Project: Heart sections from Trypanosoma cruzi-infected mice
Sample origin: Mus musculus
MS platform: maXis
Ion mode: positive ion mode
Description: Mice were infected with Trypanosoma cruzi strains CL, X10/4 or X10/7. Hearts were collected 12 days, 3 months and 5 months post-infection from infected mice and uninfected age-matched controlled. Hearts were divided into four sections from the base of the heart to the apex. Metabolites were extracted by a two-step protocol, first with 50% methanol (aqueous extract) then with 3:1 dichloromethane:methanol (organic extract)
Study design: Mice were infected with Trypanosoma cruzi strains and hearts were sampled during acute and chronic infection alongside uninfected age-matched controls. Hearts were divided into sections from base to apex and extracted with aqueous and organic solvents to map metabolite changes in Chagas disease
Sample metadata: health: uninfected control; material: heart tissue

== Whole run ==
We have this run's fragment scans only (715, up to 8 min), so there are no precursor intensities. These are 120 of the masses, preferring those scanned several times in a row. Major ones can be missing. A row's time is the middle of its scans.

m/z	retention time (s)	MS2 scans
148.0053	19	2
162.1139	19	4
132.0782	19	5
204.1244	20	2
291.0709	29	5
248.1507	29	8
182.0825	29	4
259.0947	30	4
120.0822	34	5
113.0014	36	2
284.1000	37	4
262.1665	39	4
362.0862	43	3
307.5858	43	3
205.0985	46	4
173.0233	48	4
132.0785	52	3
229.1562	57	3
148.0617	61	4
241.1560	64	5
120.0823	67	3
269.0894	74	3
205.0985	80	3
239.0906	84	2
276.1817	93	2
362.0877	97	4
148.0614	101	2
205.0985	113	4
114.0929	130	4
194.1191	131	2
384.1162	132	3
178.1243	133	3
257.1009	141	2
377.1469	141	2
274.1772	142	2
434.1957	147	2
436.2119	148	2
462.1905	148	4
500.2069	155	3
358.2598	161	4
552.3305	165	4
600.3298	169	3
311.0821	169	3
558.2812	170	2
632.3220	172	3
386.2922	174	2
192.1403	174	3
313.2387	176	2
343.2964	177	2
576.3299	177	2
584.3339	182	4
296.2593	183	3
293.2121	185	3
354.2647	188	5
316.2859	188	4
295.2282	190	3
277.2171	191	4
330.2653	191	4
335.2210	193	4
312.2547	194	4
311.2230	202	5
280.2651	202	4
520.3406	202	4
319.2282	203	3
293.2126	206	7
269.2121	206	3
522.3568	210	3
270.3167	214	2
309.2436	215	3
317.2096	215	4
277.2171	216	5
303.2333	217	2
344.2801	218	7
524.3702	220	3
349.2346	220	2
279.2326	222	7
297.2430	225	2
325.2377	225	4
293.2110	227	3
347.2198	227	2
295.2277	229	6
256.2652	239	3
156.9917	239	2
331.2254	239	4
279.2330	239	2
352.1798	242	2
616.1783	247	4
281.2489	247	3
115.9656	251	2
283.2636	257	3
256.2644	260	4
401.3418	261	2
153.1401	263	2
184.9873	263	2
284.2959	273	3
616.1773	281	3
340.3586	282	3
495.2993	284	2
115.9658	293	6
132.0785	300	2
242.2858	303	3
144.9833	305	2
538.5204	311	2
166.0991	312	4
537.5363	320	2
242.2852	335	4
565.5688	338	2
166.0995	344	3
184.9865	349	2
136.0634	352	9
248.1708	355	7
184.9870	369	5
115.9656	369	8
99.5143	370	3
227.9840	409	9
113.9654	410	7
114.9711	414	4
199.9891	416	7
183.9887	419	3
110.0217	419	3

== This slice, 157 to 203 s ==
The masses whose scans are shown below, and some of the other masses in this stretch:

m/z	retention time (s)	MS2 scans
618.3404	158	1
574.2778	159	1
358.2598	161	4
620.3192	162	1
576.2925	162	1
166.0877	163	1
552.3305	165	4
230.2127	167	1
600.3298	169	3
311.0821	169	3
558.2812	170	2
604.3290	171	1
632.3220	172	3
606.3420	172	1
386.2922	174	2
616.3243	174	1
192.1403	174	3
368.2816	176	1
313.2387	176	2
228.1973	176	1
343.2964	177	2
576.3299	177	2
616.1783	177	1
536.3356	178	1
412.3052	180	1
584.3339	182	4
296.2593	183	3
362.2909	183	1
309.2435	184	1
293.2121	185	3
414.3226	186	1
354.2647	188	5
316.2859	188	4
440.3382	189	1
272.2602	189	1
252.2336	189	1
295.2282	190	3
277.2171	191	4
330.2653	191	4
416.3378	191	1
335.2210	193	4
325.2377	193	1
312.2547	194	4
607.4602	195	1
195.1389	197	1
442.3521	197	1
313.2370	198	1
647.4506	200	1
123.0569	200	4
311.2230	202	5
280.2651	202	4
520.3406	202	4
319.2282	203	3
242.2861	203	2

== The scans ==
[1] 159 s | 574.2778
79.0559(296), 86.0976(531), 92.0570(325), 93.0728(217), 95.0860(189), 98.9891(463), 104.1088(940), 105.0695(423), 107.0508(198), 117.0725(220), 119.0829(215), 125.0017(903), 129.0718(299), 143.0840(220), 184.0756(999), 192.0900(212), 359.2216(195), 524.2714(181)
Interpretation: Fragments with one fitting formula: 129.0718 C10H9+, 104.1088 C5H14NO+, 86.0976 C5H12N+, 79.0559 C6H7+. Possible markers: 104.1088 (choline). No confident formula. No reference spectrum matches.

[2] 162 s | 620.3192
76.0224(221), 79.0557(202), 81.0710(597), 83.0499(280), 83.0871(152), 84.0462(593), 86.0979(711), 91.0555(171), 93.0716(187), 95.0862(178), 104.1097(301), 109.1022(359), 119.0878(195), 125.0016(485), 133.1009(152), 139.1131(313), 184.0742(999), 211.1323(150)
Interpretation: Tentative composition C27H52NNaO11P+. Another ion of the same compound would help confirm this.
Peaks: 211.1323: C10H20NaO3+; 139.1131: C9H15O+; 119.0878: C9H11+; 109.1022: C8H13+; 104.1097: C5H14NO+; 95.0862: C7H11+; 93.0716: C7H9+; 91.0555: C7H7+; 86.0979: C5H12N+; 84.0462: C4H6NO+; 83.0871: C6H11+; 83.0499: C5H7O+; 81.0710: C6H9+; 79.0557: C6H7+

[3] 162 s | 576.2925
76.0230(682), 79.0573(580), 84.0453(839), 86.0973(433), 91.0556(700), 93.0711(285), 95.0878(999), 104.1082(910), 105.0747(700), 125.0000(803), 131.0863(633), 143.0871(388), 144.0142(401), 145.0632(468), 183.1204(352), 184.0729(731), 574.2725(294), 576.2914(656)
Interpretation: Fragments with one fitting formula: 143.0871 C11H11+, 104.1082 C5H14NO+, 95.0878 C7H11+, 93.0711 C7H9+, 91.0556 C7H7+, 86.0973 C5H12N+. Possible markers: 104.1082 (choline), 91.0556 (benzyl or tropylium). No confident formula. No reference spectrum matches.

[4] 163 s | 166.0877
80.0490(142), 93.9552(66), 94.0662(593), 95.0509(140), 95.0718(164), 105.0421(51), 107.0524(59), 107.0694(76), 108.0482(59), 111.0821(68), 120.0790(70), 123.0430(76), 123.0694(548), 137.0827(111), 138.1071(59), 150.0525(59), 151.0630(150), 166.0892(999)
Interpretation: Likely formula C9H11NO2 ([M+H]+, ion C9H12NO2+). This scan alone may not settle the call.
Peaks: 166.0892: precursor; 111.0821: C7H11O+; 95.0509: C6H7O+; 94.0662: C6H8N+; 80.0490: C5H6N+

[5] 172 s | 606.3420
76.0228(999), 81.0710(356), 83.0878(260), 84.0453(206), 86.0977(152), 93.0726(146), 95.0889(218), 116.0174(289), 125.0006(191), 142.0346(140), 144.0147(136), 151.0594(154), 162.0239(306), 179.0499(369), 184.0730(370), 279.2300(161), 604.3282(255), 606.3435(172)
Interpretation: Fragments with one fitting formula: 86.0977 C5H12N+, 83.0878 C6H11+, 81.0710 C6H9+. No confident formula. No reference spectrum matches.

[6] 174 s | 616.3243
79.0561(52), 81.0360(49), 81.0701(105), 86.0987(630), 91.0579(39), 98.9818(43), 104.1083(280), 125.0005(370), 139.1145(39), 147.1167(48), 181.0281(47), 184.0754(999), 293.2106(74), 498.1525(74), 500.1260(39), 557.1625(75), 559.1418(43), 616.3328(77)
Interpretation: Ion formula C30H51NO10P+; adduct and structure open.
Peaks: 616.3328: precursor; 184.0754: C5H15NO4P+; 181.0281: C5H10O5P+; 147.1167: C11H15+; 125.0005: C2H6O4P+; 104.1083: C5H14NO+; 86.0987: C5H12N+; 81.0701: C6H9+; 79.0561: C6H7+
Structure candidates for C30H50NO10P [M+H]+, most likely first: CCCCCC(O)C=CC1C(=O)C=CC1CC=CCCCC(=O)OC(COC(C)=O)COP(=O)([O-])OCC[N+](C)(C)C 6%; CCCCCC(O)C=CC1C(=O)C=CC1CC=CCCCC(=O)OCC(COP(=O)([O-])OCC[N+](C)(C)C)OC(C)=O 6%; other 88%

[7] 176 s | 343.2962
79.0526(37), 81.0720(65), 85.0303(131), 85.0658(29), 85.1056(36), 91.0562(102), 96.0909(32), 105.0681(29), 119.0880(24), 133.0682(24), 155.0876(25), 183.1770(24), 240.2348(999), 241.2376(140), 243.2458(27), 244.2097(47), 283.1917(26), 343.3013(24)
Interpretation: Lauramidopropyl betaine, CCCCCCCCCCCC(=O)NCCC[N+](C)(C)CC(=O)[O-] or a close isomer (C19H39N2O3, [M]+). Class: Carboxylic acids and derivatives.
Peaks: 343.3013: precursor; 244.2097: C17H26N+; 240.2348: C15H30NO+; 91.0562: C7H7+; 85.0303: C4H5O2+; 81.0720: C6H9+

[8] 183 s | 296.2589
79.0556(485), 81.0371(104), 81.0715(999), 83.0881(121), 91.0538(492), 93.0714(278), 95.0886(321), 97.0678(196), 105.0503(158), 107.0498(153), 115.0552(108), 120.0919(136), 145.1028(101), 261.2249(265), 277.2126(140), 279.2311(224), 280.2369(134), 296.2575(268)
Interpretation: Ion formula C18H34NO2+; adduct and structure open.
Peaks: 261.2249: C18H29O+; 145.1028: C11H13+; 115.0552: C9H7+; 107.0498: C7H7O+; 93.0714: C7H9+; 91.0538: C7H7+; 81.0715: C6H9+; 79.0556: C6H7+

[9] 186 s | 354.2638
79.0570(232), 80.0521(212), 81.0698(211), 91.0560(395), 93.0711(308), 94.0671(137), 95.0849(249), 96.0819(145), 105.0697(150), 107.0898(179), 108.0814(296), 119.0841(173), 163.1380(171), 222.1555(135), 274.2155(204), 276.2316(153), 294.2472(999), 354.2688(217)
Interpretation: Ion formula C20H36NO4+; adduct and structure open.
Peaks: 354.2688: precursor; 294.2472: C18H32NO2+; 108.0814: C7H10N+; 105.0697: C8H9+; 96.0819: C6H10N+; 95.0849: C7H11+; 94.0671: C6H8N+; 93.0711: C7H9+; 91.0560: C7H7+; 81.0698: C6H9+
Structure candidates, most likely first: CC1C(O)CCC2CC(CCCCCCCC(O)CC(=O)O)C=CN21 as [M+H]+ 8%; CC1C(O)CCC2CC(C(O)CCCCCCC(O)CC(=O)O)CCN21 as [M+H-H2O]+ 3%; other 89%

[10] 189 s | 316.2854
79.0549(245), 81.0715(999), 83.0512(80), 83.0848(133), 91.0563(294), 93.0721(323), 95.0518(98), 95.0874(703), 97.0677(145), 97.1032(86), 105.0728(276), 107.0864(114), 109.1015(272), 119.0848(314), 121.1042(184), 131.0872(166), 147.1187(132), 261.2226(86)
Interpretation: Ion formula C18H38NO3+; adduct and structure open.
Peaks: 147.1187: C11H15+; 131.0872: C10H11+; 109.1015: C8H13+; 107.0864: C8H11+; 97.1032: C7H13+; 95.0874: C7H11+; 93.0721: C7H9+; 91.0563: C7H7+; 83.0848: C6H11+; 83.0512: C5H7O+; 81.0715: C6H9+; 79.0549: C6H7+

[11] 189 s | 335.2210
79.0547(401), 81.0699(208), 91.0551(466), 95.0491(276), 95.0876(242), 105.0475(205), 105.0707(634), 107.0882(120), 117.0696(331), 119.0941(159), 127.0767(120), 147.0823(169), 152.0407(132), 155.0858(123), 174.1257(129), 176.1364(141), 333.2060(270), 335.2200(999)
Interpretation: Fragments with one fitting formula: 107.0882 C8H11+, 95.0876 C7H11+. No confident formula. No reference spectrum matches.

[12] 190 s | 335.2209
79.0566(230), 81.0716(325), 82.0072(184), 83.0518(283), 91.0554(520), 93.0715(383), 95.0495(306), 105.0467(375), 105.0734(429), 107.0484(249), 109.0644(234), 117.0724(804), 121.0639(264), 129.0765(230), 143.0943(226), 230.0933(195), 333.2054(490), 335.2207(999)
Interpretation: Fragments with one fitting formula: 93.0715 C7H9+, 91.0554 C7H7+, 81.0716 C6H9+, 79.0566 C6H7+. Possible markers: 91.0554 (benzyl or tropylium). No confident formula. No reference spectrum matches.

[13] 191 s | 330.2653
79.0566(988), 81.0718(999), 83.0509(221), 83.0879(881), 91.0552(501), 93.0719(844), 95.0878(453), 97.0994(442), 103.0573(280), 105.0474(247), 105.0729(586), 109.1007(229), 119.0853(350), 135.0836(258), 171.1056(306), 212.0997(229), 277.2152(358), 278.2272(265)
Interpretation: Tentative composition C18H36NO4+.
Peaks: 119.0853: C9H11+; 109.1007: C8H13+; 95.0878: C7H11+; 93.0719: C7H9+; 91.0552: C7H7+; 83.0879: C6H11+; 83.0509: C5H7O+; 81.0718: C6H9+; 79.0566: C6H7+

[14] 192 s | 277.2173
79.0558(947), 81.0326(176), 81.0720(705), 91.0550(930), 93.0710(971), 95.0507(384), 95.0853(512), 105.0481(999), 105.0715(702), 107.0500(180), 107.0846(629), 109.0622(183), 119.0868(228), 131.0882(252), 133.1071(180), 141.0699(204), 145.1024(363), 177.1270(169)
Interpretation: Ion formula C18H29O2+; adduct and structure open.
Peaks: 145.1024: C11H13+; 141.0699: C11H9+; 131.0882: C10H11+; 119.0868: C9H11+; 105.0715: C8H9+; 95.0853: C7H11+; 95.0507: C6H7O+; 93.0710: C7H9+; 91.0550: C7H7+; 81.0720: C6H9+; 79.0558: C6H7+

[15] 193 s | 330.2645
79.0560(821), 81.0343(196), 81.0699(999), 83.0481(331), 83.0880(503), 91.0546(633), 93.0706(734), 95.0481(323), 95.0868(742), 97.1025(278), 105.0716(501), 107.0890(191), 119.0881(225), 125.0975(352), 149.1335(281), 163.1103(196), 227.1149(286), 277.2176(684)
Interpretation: Likely formula C18H32O4 ([M+NH4]+, ion C18H36NO4+).
Peaks: 277.2176: C18H29O2+; 149.1335: C11H17+; 125.0975: C8H13O+; 119.0881: C9H11+; 105.0716: C8H9+; 97.1025: C7H13+; 95.0868: C7H11+; 93.0706: C7H9+; 91.0546: C7H7+; 83.0880: C6H11+; 81.0699: C6H9+; 81.0343: C5H5O+; 79.0560: C6H7+

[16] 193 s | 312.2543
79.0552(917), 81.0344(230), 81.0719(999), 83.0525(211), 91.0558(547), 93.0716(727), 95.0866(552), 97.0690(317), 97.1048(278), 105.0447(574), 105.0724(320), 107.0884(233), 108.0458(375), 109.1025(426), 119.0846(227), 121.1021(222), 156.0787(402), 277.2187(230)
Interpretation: Ion formula C18H34NO3+; adduct and structure open. This scan alone may not settle the call.
Peaks: 277.2187: C18H29O2+; 121.1021: C9H13+; 109.1025: C8H13+; 108.0458: C6H6NO+; 105.0724: C8H9+; 95.0866: C7H11+; 93.0716: C7H9+; 91.0558: C7H7+; 81.0719: C6H9+; 81.0344: C5H5O+; 79.0552: C6H7+

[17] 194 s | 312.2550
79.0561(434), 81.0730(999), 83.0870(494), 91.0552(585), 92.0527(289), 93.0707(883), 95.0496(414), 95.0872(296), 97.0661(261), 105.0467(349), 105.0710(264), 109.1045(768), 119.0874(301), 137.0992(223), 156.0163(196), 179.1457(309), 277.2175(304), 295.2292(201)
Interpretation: Tentative composition C18H34NO3+. This scan alone may not settle the call.
Peaks: 295.2292: C18H31O3+; 277.2175: C18H29O2+; 179.1457: C12H19O+; 119.0874: C9H11+; 105.0710: C8H9+; 97.0661: C6H9O+; 95.0872: C7H11+; 95.0496: C6H7O+; 93.0707: C7H9+; 91.0552: C7H7+; 83.0870: C6H11+; 79.0561: C6H7+
Structure candidates for C18H30O3 [M+NH4]+, most likely first: 7-(5-heptylfuran-2-yl)heptanoic acid, CCCCCCCc1ccc(CCCCCCC(=O)O)o1 6%; 8-(5-hexylfuran-2-yl)octanoic acid, CCCCCCc1ccc(CCCCCCCC(=O)O)o1 4%; other 90%

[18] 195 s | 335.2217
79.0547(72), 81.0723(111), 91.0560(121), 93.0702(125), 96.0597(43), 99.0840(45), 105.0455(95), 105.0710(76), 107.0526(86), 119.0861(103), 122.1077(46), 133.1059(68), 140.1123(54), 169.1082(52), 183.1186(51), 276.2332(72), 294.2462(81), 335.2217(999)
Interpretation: Appears at about the same time as scan 15, and together they fit one molecule, C18H32O4, as [M+NH4]+ there and [M+Na]+ here. From this scan alone: Ion formula C20H31O4+; adduct and structure open.

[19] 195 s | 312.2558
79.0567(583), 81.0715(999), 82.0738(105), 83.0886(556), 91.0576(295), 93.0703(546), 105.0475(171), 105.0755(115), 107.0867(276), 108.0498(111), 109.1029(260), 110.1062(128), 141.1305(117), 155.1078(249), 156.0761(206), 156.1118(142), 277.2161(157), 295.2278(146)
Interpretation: Tentative composition C18H34NO3+.
Peaks: 295.2278: C18H31O3+; 155.1078: C9H15O2+; 109.1029: C8H13+; 107.0867: C8H11+; 93.0703: C7H9+; 81.0715: C6H9+; 79.0567: C6H7+

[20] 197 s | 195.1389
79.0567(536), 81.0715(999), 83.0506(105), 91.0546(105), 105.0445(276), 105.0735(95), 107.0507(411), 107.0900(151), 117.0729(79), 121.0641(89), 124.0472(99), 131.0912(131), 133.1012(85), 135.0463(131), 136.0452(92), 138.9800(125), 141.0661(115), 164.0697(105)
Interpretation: Ion formula C12H19O2+; adduct and structure open.
Peaks: 133.1012: C10H13+; 107.0507: C7H7O+; 91.0546: C7H7+; 83.0506: C5H7O+; 81.0715: C6H9+; 79.0567: C6H7+
Structure candidates for C12H18O2 [M+H]+, most likely first: Sedanolide, CCCCC1OC(=O)C2=CCCCC21 34%; C=C(C)C1CC=C(C)C(OC(C)=O)C1 15%; 3-(1-hydroxycyclohex-2-en-1-yl)cyclohexan-1-one, O=C1CCCC(C2(O)C=CCCC2)C1 5%; other 46%

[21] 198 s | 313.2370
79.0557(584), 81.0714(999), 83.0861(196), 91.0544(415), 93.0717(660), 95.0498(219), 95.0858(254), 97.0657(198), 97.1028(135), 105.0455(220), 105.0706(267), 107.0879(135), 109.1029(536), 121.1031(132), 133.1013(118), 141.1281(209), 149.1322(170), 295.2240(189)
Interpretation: Ion formula C18H33O4+; adduct and structure open.
Peaks: 141.1281: C9H17O+; 133.1013: C10H13+; 121.1031: C9H13+; 109.1029: C8H13+; 107.0879: C8H11+; 105.0706: C8H9+; 97.1028: C7H13+; 97.0657: C6H9O+; 95.0858: C7H11+; 95.0498: C6H7O+; 93.0717: C7H9+; 91.0544: C7H7+; 83.0861: C6H11+; 81.0714: C6H9+; 79.0557: C6H7+

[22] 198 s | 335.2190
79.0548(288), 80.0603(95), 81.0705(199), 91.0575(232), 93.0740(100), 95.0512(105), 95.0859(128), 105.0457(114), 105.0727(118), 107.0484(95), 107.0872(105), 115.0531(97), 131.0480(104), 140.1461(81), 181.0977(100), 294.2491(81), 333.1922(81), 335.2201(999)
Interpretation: Elutes with scan 15, and together they fit one molecule, C18H32O4, as [M+NH4]+ there and [M+Na]+ here. So this ion is probably C18H32NaO4+.
Peaks: 335.2201: precursor; 131.0480: C7H8NaO+; 107.0872: C8H11+; 107.0484: C5H8NaO+; 95.0859: C7H11+; 95.0512: C6H7O+; 81.0705: C6H9+; 79.0548: C6H7+

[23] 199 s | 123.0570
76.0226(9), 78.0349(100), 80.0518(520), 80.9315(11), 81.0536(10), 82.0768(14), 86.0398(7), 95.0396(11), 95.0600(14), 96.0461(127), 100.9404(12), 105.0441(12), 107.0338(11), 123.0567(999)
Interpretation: Neutral losses: HCN to 96.0461, HNCO to 80.0518. Fragments with one fitting formula: 80.0518 C5H6N+, 78.0349 C5H4N+. No confident formula. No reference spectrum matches.

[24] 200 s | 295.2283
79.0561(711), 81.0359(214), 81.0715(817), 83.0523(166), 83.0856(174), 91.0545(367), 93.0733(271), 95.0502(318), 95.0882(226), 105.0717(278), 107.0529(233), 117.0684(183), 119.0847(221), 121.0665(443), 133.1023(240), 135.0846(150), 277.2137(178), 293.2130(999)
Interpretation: Elutes with scan 15, and together they fit one molecule, C18H32O4, as [M+NH4]+ there and [M+H-H2O]+ here. So this ion is probably C18H31O3+.
Peaks: 133.1023: C10H13+; 121.0665: C8H9O+; 105.0717: C8H9+; 95.0502: C6H7O+; 91.0545: C7H7+; 83.0856: C6H11+; 81.0715: C6H9+; 81.0359: C5H5O+; 79.0561: C6H7+
Structure candidates for C18H30O3 [M+H]+, most likely first: 8-(5-hexylfuran-2-yl)octanoic acid, CCCCCCc1ccc(CCCCCCCC(=O)O)o1 7%; colneleic acid, CCCCCC=CC=COC=CCCCCCCC(=O)O 3%; other 90%

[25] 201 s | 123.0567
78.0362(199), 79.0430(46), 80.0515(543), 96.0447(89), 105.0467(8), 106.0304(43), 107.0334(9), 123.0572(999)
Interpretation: Tentatively Nicotinamide, NC(=O)c1cccnc1 (C6H6N2O, [M+H]+). This scan alone may not settle the call.
Peaks: 123.0572: precursor; 106.0304: C6H4NO+; 96.0447: C5H6NO+; 80.0515: C5H6N+; 78.0362: C5H4N+
Structure candidates for C6H6N2O [M+H]+, most likely first: Nicotinamide, NC(=O)c1cccnc1 69%; other 31%

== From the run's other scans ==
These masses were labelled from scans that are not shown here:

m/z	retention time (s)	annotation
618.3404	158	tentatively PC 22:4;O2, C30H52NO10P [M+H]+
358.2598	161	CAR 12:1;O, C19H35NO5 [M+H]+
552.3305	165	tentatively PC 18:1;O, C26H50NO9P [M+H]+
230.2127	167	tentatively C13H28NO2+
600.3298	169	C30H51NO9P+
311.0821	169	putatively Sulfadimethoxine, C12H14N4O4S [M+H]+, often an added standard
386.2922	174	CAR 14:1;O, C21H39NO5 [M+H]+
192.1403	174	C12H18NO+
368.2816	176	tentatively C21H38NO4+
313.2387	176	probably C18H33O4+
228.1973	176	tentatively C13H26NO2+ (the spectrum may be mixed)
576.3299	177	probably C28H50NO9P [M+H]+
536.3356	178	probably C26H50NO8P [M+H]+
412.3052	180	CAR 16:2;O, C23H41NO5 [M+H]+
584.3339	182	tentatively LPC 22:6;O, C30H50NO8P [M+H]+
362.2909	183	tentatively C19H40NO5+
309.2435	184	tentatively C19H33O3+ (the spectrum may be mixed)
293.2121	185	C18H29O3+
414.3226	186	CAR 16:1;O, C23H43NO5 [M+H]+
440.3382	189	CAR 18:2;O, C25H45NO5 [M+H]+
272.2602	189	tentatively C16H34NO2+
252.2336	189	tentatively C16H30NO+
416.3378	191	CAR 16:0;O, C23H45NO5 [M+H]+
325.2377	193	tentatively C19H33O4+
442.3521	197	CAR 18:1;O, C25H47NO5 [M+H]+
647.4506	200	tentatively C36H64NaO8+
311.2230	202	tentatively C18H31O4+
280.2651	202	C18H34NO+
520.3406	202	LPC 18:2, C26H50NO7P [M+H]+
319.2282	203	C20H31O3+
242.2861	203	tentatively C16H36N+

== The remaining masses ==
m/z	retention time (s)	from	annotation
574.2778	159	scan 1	unknown
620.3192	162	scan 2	tentatively C27H52NNaO11P+
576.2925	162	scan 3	unknown
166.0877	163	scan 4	probably C9H11NO2 [M+H]+
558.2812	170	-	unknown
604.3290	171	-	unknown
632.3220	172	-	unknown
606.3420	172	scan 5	unknown
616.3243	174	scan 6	C30H51NO10P+
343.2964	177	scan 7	Lauramidopropyl betaine or an isomer, C19H39N2O3 [M]+, usually a lab contaminant
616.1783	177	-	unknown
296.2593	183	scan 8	C18H34NO2+
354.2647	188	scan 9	C20H36NO4+
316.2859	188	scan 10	C18H38NO3+
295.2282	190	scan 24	probably C18H30O3 [M+H]+
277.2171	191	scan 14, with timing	probably [M+H-H2O]+ of the molecule that gives 295.2282 (C18H30O3)
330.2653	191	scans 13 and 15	probably C18H32O4 [M+NH4]+
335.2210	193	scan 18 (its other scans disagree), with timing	probably C20H31O4+, though it may just be [M+Na]+ of the molecule that gives 330.2653 (C18H32O4)
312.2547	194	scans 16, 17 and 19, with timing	probably [M+NH4]+ of the molecule that gives 295.2282 (C18H30O3)
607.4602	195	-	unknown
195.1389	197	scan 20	C12H19O2+
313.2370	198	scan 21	C18H33O4+
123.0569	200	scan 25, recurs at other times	tentatively Nicotinamide, C6H6N2O [M+H]+ (perhaps background, or a peak's tail)

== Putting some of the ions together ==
- At 190 s, 3 masses probably come from one molecule, C18H30O3: 295.2282 [M+H]+, 312.2547 [M+NH4]+ and 277.2171 [M+H-H2O]+.